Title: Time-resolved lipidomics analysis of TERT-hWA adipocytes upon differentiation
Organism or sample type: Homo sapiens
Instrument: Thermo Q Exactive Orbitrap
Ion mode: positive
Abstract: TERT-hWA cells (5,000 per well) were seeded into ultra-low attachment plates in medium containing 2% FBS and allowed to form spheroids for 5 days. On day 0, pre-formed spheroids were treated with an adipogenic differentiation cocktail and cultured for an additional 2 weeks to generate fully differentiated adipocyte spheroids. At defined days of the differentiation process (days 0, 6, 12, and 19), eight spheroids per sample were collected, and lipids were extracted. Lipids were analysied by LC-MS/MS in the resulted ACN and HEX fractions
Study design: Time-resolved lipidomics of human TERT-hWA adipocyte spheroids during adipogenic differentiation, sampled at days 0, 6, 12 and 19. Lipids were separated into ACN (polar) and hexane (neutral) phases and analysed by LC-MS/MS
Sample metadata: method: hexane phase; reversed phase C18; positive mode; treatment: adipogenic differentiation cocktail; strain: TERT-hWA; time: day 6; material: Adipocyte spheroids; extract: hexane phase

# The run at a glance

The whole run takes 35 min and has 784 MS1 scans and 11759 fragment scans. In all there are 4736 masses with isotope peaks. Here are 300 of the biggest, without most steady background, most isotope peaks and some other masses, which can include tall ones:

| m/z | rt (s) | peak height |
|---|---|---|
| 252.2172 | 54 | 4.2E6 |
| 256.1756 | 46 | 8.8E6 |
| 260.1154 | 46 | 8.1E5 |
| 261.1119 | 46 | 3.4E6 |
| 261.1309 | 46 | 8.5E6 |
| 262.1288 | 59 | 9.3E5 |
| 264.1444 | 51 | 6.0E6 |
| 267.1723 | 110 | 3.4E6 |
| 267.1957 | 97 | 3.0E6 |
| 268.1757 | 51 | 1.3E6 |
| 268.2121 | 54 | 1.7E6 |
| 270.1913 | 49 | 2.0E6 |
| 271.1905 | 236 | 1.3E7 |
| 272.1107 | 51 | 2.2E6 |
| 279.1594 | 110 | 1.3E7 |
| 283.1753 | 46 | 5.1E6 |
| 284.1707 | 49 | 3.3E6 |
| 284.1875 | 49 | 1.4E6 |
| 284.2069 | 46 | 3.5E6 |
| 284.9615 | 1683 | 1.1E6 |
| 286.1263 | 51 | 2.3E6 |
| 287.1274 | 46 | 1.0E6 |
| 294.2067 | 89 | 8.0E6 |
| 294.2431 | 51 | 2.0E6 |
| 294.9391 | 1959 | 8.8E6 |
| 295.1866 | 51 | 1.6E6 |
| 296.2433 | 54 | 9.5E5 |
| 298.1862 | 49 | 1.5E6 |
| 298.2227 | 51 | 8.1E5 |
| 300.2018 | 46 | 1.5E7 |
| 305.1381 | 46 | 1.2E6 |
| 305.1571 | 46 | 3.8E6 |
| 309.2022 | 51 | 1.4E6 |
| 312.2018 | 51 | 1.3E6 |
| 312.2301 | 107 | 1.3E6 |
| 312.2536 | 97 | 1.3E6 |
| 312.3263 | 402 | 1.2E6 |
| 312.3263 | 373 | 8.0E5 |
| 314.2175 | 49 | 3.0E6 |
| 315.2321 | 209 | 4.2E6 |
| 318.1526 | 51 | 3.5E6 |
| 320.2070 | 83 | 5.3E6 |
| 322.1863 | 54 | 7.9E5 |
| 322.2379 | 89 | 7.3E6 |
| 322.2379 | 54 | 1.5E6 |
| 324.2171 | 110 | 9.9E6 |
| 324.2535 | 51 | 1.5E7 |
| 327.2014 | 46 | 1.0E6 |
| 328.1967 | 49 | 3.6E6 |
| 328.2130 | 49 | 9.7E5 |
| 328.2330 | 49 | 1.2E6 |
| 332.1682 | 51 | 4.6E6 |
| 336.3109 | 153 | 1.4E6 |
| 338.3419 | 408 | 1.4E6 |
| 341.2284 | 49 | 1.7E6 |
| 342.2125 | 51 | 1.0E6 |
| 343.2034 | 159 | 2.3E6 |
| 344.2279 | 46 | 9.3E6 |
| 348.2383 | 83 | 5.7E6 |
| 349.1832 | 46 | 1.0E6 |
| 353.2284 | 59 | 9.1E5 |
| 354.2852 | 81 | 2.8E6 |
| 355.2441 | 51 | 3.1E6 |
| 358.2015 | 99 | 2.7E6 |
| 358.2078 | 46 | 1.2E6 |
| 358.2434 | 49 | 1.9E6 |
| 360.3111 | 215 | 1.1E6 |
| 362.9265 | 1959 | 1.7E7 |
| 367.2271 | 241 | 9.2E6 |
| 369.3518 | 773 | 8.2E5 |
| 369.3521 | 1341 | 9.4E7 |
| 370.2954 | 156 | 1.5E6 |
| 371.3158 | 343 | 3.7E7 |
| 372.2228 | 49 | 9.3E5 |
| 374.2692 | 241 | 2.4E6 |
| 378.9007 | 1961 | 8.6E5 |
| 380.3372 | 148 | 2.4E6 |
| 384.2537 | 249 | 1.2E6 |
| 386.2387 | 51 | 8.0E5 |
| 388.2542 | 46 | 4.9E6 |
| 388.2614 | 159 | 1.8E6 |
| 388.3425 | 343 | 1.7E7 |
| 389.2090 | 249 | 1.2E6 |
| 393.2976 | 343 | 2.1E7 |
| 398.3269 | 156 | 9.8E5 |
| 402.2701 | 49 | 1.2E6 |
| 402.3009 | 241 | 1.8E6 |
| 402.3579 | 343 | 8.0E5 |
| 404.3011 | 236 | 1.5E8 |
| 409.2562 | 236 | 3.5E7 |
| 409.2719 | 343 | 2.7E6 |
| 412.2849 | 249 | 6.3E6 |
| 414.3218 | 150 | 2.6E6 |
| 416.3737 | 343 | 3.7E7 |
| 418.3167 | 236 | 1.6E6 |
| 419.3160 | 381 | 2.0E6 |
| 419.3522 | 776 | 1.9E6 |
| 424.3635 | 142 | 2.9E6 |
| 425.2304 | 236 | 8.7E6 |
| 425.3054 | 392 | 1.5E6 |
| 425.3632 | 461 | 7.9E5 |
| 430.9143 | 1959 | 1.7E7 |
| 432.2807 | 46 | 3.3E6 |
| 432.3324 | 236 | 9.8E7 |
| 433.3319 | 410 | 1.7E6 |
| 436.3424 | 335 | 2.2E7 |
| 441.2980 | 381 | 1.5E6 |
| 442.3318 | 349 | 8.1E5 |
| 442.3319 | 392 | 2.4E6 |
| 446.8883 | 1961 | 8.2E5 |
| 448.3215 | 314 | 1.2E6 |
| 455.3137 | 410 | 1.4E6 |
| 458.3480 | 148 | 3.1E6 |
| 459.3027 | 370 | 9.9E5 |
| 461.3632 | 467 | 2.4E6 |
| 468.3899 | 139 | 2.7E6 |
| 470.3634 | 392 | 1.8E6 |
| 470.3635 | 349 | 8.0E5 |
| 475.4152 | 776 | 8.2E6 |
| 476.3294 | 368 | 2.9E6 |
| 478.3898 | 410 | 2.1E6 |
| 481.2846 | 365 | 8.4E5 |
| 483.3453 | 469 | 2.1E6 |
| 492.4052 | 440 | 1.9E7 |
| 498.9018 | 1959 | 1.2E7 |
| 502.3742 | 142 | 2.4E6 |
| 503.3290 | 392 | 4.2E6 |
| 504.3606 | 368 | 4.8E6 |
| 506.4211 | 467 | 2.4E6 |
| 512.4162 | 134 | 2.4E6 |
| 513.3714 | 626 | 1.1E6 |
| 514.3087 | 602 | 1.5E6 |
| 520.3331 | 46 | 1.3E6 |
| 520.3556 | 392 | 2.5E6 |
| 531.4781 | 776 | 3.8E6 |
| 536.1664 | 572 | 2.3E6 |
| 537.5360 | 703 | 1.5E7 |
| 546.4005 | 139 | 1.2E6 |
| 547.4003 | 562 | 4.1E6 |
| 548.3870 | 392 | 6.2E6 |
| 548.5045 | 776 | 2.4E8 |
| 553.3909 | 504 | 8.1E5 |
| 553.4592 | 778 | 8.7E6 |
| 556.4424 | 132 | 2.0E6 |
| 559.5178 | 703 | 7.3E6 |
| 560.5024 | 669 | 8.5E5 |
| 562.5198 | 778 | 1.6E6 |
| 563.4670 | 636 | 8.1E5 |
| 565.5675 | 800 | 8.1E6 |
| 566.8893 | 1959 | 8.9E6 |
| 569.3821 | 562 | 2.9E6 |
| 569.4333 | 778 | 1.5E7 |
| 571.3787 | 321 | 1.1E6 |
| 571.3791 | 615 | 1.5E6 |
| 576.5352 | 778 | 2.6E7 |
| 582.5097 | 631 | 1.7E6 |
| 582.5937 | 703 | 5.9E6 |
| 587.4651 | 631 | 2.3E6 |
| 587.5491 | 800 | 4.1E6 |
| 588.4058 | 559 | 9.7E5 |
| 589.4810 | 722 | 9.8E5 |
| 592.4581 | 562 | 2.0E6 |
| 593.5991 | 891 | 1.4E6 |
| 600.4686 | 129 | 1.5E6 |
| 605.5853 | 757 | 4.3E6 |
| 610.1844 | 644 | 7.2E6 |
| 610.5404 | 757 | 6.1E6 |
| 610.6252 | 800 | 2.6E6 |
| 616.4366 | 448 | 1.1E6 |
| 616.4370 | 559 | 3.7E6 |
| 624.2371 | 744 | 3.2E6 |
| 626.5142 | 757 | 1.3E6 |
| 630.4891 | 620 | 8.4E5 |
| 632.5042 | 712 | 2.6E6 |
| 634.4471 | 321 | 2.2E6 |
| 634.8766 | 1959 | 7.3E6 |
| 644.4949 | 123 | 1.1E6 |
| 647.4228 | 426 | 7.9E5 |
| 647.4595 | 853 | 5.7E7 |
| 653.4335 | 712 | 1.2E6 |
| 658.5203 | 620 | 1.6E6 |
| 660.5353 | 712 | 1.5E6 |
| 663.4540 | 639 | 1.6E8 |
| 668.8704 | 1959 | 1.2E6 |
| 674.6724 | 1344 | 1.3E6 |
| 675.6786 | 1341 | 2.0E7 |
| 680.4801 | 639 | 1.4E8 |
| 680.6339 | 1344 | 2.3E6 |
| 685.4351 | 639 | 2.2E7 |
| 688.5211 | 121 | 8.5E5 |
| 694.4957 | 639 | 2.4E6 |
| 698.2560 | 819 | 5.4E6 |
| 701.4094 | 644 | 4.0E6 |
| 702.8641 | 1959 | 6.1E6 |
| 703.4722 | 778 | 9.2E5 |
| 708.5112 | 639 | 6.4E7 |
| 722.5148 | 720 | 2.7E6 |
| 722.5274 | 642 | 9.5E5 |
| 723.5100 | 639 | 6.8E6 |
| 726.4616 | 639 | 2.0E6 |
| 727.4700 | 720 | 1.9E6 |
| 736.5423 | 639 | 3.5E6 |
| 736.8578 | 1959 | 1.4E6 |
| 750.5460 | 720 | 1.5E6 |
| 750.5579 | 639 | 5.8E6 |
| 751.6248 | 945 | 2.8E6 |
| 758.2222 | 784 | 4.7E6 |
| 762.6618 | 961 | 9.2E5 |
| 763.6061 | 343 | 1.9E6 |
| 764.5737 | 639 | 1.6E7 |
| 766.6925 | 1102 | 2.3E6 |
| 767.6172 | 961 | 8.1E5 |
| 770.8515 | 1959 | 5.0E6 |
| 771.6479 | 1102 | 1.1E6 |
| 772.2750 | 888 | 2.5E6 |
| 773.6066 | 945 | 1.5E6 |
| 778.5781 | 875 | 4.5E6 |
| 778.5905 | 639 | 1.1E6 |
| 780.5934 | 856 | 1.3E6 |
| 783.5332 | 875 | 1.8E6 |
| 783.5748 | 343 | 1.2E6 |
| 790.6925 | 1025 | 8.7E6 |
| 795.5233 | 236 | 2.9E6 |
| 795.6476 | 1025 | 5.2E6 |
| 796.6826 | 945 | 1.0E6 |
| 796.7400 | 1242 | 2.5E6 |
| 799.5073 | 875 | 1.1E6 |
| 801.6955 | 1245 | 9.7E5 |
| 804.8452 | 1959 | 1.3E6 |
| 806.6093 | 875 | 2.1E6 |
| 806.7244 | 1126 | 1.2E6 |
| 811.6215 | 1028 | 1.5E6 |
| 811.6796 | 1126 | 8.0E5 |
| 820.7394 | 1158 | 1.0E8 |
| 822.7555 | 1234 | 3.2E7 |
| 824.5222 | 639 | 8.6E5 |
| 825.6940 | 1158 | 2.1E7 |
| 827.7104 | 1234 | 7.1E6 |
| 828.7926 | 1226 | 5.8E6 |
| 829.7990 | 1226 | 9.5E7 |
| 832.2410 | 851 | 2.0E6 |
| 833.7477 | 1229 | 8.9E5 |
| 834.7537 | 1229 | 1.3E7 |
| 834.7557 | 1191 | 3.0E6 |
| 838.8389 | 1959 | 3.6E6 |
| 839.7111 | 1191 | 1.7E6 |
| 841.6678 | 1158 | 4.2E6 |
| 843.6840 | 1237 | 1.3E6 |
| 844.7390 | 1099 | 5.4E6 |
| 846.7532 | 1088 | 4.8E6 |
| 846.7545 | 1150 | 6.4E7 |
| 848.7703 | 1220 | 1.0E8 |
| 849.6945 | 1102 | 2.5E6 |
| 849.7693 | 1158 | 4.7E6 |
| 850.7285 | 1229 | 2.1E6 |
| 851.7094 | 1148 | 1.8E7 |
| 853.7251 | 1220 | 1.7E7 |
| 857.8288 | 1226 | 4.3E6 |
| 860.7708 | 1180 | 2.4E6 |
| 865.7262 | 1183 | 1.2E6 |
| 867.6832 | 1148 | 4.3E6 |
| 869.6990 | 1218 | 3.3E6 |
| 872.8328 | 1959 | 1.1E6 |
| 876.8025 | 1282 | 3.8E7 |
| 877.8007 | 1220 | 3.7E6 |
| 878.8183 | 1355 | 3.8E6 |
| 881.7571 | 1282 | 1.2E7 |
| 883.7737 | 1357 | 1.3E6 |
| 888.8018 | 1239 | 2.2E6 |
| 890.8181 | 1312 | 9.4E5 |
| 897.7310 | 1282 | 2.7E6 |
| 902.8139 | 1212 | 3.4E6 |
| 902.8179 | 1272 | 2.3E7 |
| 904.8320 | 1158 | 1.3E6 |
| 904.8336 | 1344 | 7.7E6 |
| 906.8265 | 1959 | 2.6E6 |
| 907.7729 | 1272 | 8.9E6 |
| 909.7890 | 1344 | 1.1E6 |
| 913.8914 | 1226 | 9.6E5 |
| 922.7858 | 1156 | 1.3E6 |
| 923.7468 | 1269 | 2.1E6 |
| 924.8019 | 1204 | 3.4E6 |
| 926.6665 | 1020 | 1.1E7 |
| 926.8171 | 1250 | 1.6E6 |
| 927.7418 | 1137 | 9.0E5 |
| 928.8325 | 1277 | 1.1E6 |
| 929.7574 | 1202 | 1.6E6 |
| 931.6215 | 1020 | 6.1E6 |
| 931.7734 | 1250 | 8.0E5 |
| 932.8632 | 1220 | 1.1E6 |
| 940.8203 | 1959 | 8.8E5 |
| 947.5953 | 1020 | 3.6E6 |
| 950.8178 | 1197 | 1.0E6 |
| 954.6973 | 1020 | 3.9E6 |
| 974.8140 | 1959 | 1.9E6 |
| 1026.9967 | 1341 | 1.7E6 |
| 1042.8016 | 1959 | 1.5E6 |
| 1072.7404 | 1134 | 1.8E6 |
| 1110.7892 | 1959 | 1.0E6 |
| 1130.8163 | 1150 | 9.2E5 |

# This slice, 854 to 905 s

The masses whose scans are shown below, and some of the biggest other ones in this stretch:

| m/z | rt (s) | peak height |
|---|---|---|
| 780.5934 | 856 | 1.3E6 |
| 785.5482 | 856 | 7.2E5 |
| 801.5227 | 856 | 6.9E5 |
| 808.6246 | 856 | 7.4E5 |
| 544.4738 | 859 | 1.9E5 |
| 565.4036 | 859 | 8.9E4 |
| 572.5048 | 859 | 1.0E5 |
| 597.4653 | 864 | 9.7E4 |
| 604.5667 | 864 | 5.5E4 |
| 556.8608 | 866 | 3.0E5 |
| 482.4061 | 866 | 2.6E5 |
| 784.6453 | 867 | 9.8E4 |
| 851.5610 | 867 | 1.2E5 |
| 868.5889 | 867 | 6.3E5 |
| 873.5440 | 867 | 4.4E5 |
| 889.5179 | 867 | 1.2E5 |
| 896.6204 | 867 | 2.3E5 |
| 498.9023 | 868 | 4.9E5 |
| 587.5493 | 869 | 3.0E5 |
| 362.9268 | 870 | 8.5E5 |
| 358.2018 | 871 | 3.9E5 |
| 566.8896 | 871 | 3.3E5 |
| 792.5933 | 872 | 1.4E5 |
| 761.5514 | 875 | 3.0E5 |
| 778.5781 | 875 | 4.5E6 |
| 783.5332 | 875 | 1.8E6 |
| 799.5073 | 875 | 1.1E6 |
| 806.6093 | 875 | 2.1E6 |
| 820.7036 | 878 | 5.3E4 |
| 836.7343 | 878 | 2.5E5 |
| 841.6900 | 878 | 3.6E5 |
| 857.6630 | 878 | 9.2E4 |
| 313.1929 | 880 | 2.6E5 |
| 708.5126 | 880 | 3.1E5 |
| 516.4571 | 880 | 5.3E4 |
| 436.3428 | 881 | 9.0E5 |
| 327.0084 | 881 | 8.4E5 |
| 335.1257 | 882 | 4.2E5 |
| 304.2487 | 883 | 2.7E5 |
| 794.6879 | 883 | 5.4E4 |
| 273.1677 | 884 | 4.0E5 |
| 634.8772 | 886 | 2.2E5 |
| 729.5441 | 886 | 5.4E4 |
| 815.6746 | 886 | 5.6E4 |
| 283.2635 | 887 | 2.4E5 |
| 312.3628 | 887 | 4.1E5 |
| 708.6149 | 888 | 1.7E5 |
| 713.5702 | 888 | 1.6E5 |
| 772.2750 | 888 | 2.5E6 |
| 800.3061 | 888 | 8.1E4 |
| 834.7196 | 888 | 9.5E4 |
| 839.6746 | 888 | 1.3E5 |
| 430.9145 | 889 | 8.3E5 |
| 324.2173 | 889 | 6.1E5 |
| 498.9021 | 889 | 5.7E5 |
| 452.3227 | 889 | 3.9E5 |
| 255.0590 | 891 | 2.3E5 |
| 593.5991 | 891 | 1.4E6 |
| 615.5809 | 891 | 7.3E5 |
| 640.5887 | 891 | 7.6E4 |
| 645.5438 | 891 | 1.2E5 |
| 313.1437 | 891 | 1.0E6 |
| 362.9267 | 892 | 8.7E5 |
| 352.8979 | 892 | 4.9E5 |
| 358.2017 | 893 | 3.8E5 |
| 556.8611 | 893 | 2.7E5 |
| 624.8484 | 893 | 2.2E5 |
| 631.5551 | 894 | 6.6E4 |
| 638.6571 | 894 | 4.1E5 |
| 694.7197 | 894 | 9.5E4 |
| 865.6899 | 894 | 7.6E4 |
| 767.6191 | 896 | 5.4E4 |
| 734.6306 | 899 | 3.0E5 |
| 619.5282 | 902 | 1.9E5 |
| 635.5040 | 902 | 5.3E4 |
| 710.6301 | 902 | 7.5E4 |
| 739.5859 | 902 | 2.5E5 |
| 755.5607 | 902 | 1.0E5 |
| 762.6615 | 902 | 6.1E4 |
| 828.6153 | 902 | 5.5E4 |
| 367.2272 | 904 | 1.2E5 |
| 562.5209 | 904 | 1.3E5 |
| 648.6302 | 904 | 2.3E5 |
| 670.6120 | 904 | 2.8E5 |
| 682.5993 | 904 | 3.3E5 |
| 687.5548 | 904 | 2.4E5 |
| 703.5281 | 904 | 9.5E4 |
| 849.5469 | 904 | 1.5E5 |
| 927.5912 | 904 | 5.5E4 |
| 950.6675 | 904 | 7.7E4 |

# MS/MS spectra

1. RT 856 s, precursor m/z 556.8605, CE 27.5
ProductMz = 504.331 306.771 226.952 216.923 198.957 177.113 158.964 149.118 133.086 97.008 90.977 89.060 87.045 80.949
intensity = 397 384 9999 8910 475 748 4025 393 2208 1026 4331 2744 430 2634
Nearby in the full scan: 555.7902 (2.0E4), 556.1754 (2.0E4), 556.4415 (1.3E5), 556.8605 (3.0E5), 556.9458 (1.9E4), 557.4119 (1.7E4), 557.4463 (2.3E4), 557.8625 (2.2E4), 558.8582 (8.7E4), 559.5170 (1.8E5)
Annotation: Likely inorganic or metal-containing ion.

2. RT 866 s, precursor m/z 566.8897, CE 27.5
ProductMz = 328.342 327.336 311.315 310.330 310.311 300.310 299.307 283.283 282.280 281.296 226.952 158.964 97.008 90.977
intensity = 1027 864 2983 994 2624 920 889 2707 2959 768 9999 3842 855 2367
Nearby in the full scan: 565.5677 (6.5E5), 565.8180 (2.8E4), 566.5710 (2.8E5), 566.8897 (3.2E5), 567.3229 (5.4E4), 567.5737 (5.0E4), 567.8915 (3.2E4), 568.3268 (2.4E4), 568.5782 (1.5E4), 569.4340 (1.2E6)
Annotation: Likely salt cluster ion. The spectrum may be mixed.

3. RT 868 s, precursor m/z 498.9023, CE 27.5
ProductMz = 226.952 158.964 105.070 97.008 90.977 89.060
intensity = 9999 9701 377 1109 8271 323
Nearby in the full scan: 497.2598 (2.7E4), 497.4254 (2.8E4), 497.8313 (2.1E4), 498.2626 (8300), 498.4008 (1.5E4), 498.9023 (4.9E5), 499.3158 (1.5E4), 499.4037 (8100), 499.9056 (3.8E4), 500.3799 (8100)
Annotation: Likely salt cluster ion.

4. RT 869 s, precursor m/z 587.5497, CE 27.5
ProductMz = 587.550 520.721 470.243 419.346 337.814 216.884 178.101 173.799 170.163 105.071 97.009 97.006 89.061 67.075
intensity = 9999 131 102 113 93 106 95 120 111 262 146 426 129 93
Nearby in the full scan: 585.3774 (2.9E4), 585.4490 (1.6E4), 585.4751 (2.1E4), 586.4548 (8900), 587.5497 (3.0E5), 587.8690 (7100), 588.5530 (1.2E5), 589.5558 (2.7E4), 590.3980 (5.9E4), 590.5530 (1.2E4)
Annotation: Ion formula C36H72N2NaO2+; adduct and structure open. Another ion of the same compound would help confirm this.

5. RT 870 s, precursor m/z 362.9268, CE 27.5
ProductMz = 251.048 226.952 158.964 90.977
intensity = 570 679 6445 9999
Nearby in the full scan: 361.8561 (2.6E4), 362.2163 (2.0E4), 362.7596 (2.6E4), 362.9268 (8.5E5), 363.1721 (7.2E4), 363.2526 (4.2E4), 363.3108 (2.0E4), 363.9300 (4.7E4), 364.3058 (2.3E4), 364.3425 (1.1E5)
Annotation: Likely salt cluster ion.

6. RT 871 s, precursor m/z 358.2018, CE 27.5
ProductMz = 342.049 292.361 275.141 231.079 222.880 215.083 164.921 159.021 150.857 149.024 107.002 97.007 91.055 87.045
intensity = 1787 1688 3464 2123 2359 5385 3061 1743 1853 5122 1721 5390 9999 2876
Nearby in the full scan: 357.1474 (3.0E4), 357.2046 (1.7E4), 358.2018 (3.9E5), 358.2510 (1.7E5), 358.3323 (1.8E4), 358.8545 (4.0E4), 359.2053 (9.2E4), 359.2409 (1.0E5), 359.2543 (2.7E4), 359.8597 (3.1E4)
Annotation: Tentative composition C21H28NO4+. A better scan would help confirm this.

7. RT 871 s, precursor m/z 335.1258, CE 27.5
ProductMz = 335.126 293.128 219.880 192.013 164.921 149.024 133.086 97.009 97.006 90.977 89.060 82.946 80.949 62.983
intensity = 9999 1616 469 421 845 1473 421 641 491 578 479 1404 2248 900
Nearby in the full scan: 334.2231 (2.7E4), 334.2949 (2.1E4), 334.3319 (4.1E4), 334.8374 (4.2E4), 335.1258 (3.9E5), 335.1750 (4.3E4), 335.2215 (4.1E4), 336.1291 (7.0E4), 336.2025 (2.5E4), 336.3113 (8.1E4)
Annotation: Ion formula C19H20NaO4+; adduct and structure open. Another ion of the same compound would help confirm this.

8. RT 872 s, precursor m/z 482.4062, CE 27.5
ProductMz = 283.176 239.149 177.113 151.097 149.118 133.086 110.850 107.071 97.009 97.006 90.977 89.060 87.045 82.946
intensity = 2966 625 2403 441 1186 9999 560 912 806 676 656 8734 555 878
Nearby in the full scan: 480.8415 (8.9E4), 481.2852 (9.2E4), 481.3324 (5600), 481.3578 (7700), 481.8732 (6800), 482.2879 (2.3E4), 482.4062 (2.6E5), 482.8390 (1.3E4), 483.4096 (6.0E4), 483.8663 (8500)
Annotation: Ion C25H56NO7+, likely [M+NH4]+ of C25H52O7; structure open. Likely class: Organooxygen compounds.
Possible structures for C25H52O7 [M+NH4]+ (probability): CCCCCCCCCCCCCOCCOCCOCCOCCOCCOCCO: 0.27; CCCCCCCCCCCC(C)OCCOCCOCCOCCOCCOCCO (in silico): 0.08; other: 0.65
Annotated peaks: 283.176 C12H27O7+ loss of C13H29N; 239.149 C10H23O6+; 151.097 C6H15O4+; 149.118 C7H17O3+; 107.071 C4H11O3+; 87.045 C4H7O2+

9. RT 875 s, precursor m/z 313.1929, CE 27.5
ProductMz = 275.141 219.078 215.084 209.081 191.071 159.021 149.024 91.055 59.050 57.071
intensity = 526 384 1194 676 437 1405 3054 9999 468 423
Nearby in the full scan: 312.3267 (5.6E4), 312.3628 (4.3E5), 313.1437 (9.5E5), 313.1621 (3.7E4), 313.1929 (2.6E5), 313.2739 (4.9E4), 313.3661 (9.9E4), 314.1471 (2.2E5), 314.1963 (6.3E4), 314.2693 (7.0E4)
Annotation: Small ions: 91.055 C7H7+. Ranked ion formulas (unconfirmed): C17H30O3P+, score 0.36. The spectrum may be mixed.

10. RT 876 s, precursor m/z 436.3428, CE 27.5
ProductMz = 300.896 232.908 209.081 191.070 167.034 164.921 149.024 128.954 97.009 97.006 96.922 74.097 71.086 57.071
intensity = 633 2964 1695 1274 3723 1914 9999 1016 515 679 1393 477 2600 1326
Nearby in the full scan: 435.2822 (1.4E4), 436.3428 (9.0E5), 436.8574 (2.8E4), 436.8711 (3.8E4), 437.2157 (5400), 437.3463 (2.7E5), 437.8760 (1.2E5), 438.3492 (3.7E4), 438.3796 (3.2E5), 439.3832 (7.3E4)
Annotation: Tentatively Diisononyl phthalate, CC(C)CCCCCCOC(=O)c1ccccc1C(=O)OCCCCCCC(C)C or a related isomer (C26H42O4, [M+NH4]+). Likely class: Benzene and substituted derivatives.
Possible structures for C26H42O4 [M+NH4]+ (probability): Diisononyl phthalate, CC(C)CCCCCCOC(=O)c1ccccc1C(=O)OCCCCCCC(C)C: 0.26; 3-O-pentadecyl 1-O-propyl benzene-1,3-dicarboxylate, CCCCCCCCCCCCCCCOC(=O)c1cccc(C(=O)OCCC)c1: 0.03; Dinonyl phthalate, CCCCCCCCCOC(=O)c1ccccc1C(=O)OCCCCCCCCC: 0.03; Octyl decyl phthalate, CCCCCCCCCCOC(=O)c1ccccc1C(=O)OCCCCCCCC: 0.03; other: 0.65
Annotated peaks: 209.081 C11H13O4+; 191.070 C11H11O3+; 167.034 C8H7O4+; 149.024 C8H5O3+; 71.086 C5H11+; 57.071 C4H9+

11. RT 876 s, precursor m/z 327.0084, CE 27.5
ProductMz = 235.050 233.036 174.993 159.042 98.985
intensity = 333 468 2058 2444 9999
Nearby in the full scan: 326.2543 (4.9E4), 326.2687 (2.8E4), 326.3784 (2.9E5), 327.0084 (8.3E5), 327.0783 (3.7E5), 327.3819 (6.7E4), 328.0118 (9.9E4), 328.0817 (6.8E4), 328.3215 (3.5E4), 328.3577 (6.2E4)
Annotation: Tentative composition C9H19Cl3O4P+.

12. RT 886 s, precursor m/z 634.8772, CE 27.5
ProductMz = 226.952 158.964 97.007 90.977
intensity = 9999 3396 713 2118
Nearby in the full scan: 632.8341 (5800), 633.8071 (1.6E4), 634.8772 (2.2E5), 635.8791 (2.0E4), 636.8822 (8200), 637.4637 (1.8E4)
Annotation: Likely salt cluster ion.

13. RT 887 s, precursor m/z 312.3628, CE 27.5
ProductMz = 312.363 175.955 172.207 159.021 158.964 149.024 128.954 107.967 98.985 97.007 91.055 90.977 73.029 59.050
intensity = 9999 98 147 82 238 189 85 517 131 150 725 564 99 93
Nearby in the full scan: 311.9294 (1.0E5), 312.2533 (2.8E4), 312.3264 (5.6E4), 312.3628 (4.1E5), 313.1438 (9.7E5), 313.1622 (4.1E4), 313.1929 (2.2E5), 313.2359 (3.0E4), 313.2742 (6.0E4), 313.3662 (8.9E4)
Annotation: Small ions: 172.207 C11H26N+, 91.055 C7H7+, 73.029 C3H5O2+.

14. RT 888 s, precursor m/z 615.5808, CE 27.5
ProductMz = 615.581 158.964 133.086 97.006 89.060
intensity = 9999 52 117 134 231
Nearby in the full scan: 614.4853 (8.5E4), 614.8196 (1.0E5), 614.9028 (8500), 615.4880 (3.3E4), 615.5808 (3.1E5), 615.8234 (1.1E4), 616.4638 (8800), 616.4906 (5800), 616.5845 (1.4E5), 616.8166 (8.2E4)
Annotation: [M+Na]+ of C38H76N2O2; probably CCCCCCCCCCCCCCCCCC(=O)NCCNC(=O)CCCCCCCCCCCCCCCCC or a near isomer. Likely class: Fatty Acyls. Another ion of the same compound would help confirm this.

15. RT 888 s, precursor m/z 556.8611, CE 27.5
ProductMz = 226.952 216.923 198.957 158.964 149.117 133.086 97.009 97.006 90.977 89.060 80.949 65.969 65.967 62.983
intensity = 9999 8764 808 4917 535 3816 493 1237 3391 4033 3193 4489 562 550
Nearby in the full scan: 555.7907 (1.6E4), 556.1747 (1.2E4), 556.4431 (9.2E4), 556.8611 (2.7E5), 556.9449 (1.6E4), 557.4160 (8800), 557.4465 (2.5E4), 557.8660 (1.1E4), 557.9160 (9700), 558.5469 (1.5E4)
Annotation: Likely inorganic or metal-containing ion.

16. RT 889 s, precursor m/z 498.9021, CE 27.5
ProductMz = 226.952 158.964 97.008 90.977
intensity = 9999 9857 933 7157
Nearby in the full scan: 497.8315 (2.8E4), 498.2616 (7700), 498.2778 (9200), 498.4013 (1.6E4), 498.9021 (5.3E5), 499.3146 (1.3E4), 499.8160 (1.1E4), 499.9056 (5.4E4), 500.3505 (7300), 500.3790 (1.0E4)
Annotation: Likely salt cluster ion.

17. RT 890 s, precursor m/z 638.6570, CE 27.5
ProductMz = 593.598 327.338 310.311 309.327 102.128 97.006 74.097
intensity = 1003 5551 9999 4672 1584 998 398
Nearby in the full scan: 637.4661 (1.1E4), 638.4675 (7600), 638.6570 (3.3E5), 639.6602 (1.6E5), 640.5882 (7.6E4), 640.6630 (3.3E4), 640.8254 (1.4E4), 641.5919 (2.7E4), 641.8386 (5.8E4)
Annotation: Small ions: 102.128 C6H16N+. Ranked ion formulas (unconfirmed): C40H84N3O2+, score 0.49.

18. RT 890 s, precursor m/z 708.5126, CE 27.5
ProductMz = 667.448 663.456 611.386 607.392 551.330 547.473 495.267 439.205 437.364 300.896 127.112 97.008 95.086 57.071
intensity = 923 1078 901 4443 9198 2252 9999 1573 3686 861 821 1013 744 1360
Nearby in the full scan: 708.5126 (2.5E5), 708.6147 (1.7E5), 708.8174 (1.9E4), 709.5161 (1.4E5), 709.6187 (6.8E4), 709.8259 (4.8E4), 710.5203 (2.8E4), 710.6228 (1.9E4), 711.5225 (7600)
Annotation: Mass differences fit C2H7N to 663.456. Small ions: 127.112 C8H15O+, 95.086 C7H11+. Ranked ion formulas (unconfirmed): C44H71NO4P+, score 0.24.

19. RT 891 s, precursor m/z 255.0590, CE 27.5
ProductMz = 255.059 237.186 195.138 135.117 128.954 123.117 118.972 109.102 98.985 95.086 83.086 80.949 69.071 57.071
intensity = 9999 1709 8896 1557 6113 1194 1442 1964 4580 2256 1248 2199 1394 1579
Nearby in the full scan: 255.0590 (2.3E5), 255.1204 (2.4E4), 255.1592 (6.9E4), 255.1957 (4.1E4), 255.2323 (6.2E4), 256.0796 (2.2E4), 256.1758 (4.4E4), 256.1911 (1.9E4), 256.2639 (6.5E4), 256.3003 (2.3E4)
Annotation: Unassigned. The spectrum may be mixed.

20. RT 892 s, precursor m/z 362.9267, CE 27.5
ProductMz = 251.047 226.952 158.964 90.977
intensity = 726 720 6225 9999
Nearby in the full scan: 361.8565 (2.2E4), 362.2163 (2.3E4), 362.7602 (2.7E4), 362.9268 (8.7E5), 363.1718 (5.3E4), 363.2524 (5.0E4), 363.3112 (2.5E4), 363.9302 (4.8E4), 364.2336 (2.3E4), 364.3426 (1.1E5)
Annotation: Likely salt cluster ion.

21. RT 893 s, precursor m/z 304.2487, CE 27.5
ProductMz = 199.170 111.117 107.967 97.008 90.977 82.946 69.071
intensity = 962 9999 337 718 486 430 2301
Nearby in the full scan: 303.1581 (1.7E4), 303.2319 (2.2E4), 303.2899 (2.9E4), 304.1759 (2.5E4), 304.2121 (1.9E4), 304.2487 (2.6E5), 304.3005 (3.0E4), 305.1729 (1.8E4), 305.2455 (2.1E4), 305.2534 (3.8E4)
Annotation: [M+NH4]+ of C16H30O4, probably 2,2,4-Trimethyl-1,3-pentadienol diisobutyrate, CC(C)C(=O)OCC(C)(C)C(OC(=O)C(C)C)C(C)C. Likely class: Carboxylic acids and derivatives.
Possible structures for C16H30O4 [M+NH4]+ (probability): 2,2,4-Trimethyl-1,3-pentadienol diisobutyrate, CC(C)C(=O)OCC(C)(C)C(OC(=O)C(C)C)C(C)C: 0.88; (3-butanoyloxy-2,2,4-trimethylpentyl) butanoate, CCCC(=O)OCC(C)(C)C(OC(=O)CCC)C(C)C: 0.04; other: 0.08
Annotated peaks: 199.170 C12H23O2+ loss of C4H11NO2; 111.117 C8H15+ loss of C8H19NO4; 69.071 C5H9+

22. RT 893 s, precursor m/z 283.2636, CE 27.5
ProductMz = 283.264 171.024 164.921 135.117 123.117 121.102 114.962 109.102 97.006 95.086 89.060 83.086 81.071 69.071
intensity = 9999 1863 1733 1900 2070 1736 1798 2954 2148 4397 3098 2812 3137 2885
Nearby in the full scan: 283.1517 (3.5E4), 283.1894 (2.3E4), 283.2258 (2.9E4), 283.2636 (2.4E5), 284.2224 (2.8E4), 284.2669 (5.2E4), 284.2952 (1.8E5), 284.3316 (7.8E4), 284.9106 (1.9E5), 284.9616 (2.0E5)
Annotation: Ion C18H35O2+, likely [M+H]+ of C18H34O2; structure open.
Annotated peaks: 283.264 precursor; 135.117 C10H15+; 123.117 C9H15+ loss of C9H20O2; 121.102 C9H13+; 109.102 C8H13+ loss of C10H22O2; 95.086 C7H11+ loss of C11H24O2; 83.086 C6H11+; 81.071 C6H9+; 69.071 C5H9+

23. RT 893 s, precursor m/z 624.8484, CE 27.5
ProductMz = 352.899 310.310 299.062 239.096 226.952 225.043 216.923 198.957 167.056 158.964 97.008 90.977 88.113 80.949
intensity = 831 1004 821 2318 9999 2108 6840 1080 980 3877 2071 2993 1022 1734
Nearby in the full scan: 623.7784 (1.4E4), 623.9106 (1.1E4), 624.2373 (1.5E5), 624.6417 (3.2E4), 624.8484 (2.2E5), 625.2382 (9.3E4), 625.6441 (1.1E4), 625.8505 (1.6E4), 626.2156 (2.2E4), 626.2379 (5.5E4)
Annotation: Likely inorganic or metal-containing ion.

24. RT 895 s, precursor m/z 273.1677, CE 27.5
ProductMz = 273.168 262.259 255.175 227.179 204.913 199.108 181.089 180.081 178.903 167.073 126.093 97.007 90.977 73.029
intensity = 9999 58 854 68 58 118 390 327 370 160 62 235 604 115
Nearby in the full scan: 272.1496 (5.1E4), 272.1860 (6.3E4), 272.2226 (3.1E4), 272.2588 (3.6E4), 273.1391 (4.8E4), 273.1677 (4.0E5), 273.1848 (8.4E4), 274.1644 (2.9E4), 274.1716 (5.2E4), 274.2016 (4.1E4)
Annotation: Ion formula C12H26NaO5+; adduct and structure open. Another ion of the same compound would help confirm this.

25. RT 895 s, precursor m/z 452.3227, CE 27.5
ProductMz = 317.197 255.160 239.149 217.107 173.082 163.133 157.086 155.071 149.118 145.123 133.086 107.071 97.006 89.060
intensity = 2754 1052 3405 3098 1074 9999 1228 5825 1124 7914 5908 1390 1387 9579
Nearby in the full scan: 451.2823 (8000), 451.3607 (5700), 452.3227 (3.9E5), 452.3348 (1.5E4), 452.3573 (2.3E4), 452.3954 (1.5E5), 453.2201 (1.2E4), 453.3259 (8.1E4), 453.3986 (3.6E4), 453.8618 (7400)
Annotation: [M+NH4]+ of C22H42O8, probably Bis[2-(2-butoxyethoxy)ethyl] hexandioate, CCCCOCCOCCOC(=O)CCCCC(=O)OCCOCCOCCCC.
Possible structures for C22H42O8 [M+NH4]+ (probability): Bis[2-(2-butoxyethoxy)ethyl] hexandioate, CCCCOCCOCCOC(=O)CCCCC(=O)OCCOCCOCCCC: 0.71; other: 0.29
Annotated peaks: 239.149 C10H23O6+; 217.107 C10H17O5+; 173.082 C8H13O4+; 163.133 C8H19O3+ (piece *OCCOCCOCCCC); 157.086 C8H13O3+; 155.071 C8H11O3+; 149.118 C7H17O3+; 145.123 C8H17O2+ (piece *CCOCCOCCCC); 133.086 C6H13O3+; 107.071 C4H11O3+; 89.060 C4H9O2+

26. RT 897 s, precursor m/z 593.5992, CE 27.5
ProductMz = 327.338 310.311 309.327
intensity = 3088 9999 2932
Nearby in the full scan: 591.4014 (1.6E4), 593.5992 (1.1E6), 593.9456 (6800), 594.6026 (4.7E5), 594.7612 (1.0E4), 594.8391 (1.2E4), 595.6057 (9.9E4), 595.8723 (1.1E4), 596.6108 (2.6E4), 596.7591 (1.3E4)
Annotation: Appears at about the same time as scan 14, and the two masses fit one molecule, C38H76N2O2, as [M+Na]+ there and [M+H]+ here. [M+H]+ of C38H76N2O2; probably CCCCCCCCCCCCCCCCCC(=O)NCCNC(=O)CCCCCCCCCCCCCCCCC or a near isomer. Likely class: Fatty Acyls.
Annotated peaks: 327.338 C20H43N2O+; 310.311 C20H40NO+; 309.327 C20H41N2+

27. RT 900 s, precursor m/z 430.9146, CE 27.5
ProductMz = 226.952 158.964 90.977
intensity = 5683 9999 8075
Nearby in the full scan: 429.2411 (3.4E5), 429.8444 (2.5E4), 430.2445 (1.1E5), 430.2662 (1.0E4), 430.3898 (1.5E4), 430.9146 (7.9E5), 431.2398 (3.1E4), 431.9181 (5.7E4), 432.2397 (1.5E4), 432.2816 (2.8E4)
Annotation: Likely salt cluster ion.

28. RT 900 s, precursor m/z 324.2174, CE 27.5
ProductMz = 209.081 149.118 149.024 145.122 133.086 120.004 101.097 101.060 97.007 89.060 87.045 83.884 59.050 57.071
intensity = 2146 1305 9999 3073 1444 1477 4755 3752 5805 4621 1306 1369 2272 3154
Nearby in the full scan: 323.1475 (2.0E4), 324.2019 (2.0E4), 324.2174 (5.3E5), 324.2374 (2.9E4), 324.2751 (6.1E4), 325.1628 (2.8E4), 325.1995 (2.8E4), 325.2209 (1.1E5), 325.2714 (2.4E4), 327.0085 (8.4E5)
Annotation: Tentatively Dipentyl phthalate, CCCCCOC(=O)c1ccccc1C(=O)OCCCCC or a related isomer (C18H26O4, [M+NH4]+).
Annotated peaks: 209.081 C11H13O4+ loss of C7H17N; 149.118 C7H17O3+ loss of C11H13NO; 149.024 C8H5O3+; 145.122 C8H17O2+ loss of C10H13NO2; 101.097 C6H13O+; 101.060 C5H9O2+; 87.045 C4H7O2+; 59.050 C3H7O+; 57.071 C4H9+

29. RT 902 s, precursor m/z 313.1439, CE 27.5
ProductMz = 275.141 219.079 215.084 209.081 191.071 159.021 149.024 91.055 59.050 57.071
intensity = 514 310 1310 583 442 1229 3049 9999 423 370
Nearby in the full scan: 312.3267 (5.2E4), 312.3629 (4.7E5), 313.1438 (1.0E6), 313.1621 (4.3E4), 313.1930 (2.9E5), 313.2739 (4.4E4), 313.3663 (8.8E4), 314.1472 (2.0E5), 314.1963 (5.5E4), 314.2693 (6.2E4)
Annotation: [M+H]+ of C19H20O4; probably Benzyl butyl phthalate, CCCCOC(=O)c1ccccc1C(=O)OCc1ccccc1 or a near isomer. Likely class: Benzene and substituted derivatives.
Annotated peaks: 209.081 C11H13O4+ loss of C8H8; 191.071 C11H11O3+ loss of C8H10O; 149.024 C8H5O3+ loss of C11H16O; 91.055 C7H7+; 59.050 C3H7O+

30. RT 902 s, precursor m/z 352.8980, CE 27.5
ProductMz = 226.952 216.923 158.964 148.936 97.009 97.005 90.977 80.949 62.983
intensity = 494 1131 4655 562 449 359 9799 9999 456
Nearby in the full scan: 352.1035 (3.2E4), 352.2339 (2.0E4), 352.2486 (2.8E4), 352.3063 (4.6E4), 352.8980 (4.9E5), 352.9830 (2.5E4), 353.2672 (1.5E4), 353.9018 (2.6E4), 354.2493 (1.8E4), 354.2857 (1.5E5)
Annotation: Likely inorganic or metal-containing ion.

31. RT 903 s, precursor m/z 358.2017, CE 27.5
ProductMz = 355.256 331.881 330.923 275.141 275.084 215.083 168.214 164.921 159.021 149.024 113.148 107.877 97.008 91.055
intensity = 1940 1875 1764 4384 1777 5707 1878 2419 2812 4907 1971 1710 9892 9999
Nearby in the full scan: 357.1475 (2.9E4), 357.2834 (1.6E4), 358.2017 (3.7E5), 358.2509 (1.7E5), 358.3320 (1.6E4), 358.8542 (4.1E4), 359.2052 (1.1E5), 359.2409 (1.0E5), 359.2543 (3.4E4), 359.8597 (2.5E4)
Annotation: Tentative composition C21H28NO4+. A better scan would help confirm this. Much of the strong signal is not assigned to this ion.

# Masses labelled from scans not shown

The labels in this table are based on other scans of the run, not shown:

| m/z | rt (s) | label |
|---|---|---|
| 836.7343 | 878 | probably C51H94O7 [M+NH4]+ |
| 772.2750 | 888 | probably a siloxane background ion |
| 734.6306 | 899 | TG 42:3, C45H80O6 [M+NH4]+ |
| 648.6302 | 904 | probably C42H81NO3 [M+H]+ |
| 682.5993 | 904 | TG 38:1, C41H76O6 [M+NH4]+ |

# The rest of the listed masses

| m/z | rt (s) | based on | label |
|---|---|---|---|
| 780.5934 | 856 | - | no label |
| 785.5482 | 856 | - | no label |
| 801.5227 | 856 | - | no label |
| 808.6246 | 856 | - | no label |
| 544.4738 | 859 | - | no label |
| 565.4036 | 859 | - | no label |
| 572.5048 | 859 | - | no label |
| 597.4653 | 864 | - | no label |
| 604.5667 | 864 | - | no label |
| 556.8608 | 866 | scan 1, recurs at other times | probably an inorganic or metal-containing ion (perhaps background, or a peak's tail) |
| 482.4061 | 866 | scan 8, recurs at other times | probably C25H52O7 [M+NH4]+ (perhaps background, or a peak's tail) |
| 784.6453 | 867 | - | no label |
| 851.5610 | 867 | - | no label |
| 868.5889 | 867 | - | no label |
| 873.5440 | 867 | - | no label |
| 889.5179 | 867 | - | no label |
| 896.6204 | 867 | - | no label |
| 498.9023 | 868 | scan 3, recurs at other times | probably a salt cluster ion (perhaps background, or a peak's tail) |
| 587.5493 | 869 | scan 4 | probably C36H72N2NaO2+ |
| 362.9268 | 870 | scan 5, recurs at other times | probably a salt cluster ion (perhaps background, or a peak's tail) |
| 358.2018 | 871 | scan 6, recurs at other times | tentatively C21H28NO4+ (perhaps background, or a peak's tail) |
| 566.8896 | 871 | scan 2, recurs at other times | probably a salt cluster ion (perhaps background, or a peak's tail) |
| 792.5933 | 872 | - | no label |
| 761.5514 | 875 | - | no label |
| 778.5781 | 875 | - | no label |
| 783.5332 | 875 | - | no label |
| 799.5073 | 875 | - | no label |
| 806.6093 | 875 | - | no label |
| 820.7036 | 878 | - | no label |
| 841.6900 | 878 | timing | probably [M+Na]+ of the molecule that gives 836.7343 (C51H94O7) |
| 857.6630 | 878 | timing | probably [M+K]+ of the molecule that gives 836.7343 (C51H94O7) |
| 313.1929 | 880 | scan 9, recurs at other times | no label (perhaps background, or a peak's tail) |
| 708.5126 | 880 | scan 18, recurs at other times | no label (perhaps background, or a peak's tail) |
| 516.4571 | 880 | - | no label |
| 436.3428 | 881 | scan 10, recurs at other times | tentatively Diisononyl phthalate or an isomer, C26H42O4 [M+NH4]+, usually a lab contaminant (perhaps background, or a peak's tail) |
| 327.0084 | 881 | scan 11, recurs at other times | tentatively C9H19Cl3O4P+ (perhaps background, or a peak's tail) |
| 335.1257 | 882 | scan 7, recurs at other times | probably C19H20NaO4+ (perhaps background, or a peak's tail) |
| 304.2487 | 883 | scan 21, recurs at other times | likely 2,2,4-Trimethyl-1,3-pentadienol diisobutyrate, C16H30O4 [M+NH4]+, usually a lab contaminant (perhaps background, or a peak's tail) |
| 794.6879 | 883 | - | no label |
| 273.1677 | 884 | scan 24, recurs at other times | probably C12H26NaO5+ (perhaps background, or a peak's tail) |
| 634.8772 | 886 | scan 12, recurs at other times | probably a salt cluster ion (perhaps background, or a peak's tail) |
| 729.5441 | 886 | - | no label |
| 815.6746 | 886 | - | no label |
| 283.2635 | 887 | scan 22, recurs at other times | probably C18H34O2 [M+H]+ (perhaps background, or a peak's tail) |
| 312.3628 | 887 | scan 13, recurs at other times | no label (perhaps background, or a peak's tail) |
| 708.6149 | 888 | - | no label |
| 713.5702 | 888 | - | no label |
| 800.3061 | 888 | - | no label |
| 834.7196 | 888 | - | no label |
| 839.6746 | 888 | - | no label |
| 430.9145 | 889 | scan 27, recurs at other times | probably a salt cluster ion (perhaps background, or a peak's tail) |
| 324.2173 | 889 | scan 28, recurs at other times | tentatively Dipentyl phthalate or an isomer, C18H26O4 [M+NH4]+, usually a lab contaminant (perhaps background, or a peak's tail) |
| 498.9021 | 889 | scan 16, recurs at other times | probably a salt cluster ion (perhaps background, or a peak's tail) |
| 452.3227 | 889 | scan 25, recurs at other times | likely Bis[2-(2-butoxyethoxy)ethyl] hexandioate, C22H42O8 [M+NH4]+, usually a lab contaminant (perhaps background, or a peak's tail) |
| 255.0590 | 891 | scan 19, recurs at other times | no label (perhaps background, or a peak's tail) |
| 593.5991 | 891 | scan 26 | likely CCCCCCCCCCCCCCCCCC(=O)NCCNC(=O)CCCCCCCCCCCCCCCCC or an isomer, C38H76N2O2 [M+H]+, usually a lab contaminant |
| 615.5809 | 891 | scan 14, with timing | probably [M+Na]+ of the molecule that gives 593.5991 (C38H76N2O2), usually a lab contaminant |
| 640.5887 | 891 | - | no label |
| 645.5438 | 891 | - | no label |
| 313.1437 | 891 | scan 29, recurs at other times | likely Benzyl butyl phthalate or an isomer, C19H20O4 [M+H]+, usually a lab contaminant (perhaps background, or a peak's tail) |
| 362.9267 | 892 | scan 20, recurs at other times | probably a salt cluster ion (perhaps background, or a peak's tail) |
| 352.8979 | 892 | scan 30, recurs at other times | probably an inorganic or metal-containing ion (perhaps background, or a peak's tail) |
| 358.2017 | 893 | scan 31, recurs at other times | tentatively C21H28NO4+ (the spectrum may be mixed) (perhaps background, or a peak's tail) |
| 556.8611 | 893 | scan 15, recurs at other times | probably an inorganic or metal-containing ion (perhaps background, or a peak's tail) |
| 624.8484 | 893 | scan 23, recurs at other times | probably an inorganic or metal-containing ion (perhaps background, or a peak's tail) |
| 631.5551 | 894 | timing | probably [M+K]+ of the molecule that gives 593.5991 (C38H76N2O2), usually a lab contaminant |
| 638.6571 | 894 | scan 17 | no label |
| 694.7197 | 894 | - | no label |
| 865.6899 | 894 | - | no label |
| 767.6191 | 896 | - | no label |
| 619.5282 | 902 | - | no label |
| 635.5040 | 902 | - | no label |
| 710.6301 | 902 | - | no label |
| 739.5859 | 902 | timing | probably [M+Na]+ of the molecule that gives 734.6306 (TG 42:3) |
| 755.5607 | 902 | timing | probably [M+K]+ of the molecule that gives 734.6306 (TG 42:3) |
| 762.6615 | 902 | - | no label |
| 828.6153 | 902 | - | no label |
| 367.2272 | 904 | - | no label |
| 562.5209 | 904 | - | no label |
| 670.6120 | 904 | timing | probably [M+Na]+ of the molecule that gives 648.6302 (C42H81NO3) |
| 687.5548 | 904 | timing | probably [M+Na]+ of the molecule that gives 682.5993 (TG 38:1) |
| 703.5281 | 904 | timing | probably [M+K]+ of the molecule that gives 682.5993 (TG 38:1) |
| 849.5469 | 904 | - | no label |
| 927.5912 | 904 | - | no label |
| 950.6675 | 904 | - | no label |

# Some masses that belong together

- At 878 s, 3 masses probably come from one molecule, C51H94O7: 836.7343 [M+NH4]+, 841.6900 [M+Na]+ and 857.6630 [M+K]+.
- At 891 s, 3 masses probably come from one molecule, likely CCCCCCCCCCCCCCCCCC(=O)NCCNC(=O)CCCCCCCCCCCCCCCCC or an isomer (C38H76N2O2), usually a lab contaminant: 593.5991 [M+H]+, 615.5809 [M+Na]+ and 631.5551 [M+K]+.
- At 899 s, 3 masses probably come from one molecule, TG 42:3 (C45H80O6): 734.6306 [M+NH4]+, 739.5859 [M+Na]+ and 755.5607 [M+K]+.
- At 904 s, 3 masses probably come from one molecule, TG 38:1 (C41H76O6): 682.5993 [M+NH4]+, 687.5548 [M+Na]+ and 703.5281 [M+K]+.
- At 904 s, 2 masses probably come from one molecule, C42H81NO3: 648.6302 [M+H]+ and 670.6120 [M+Na]+.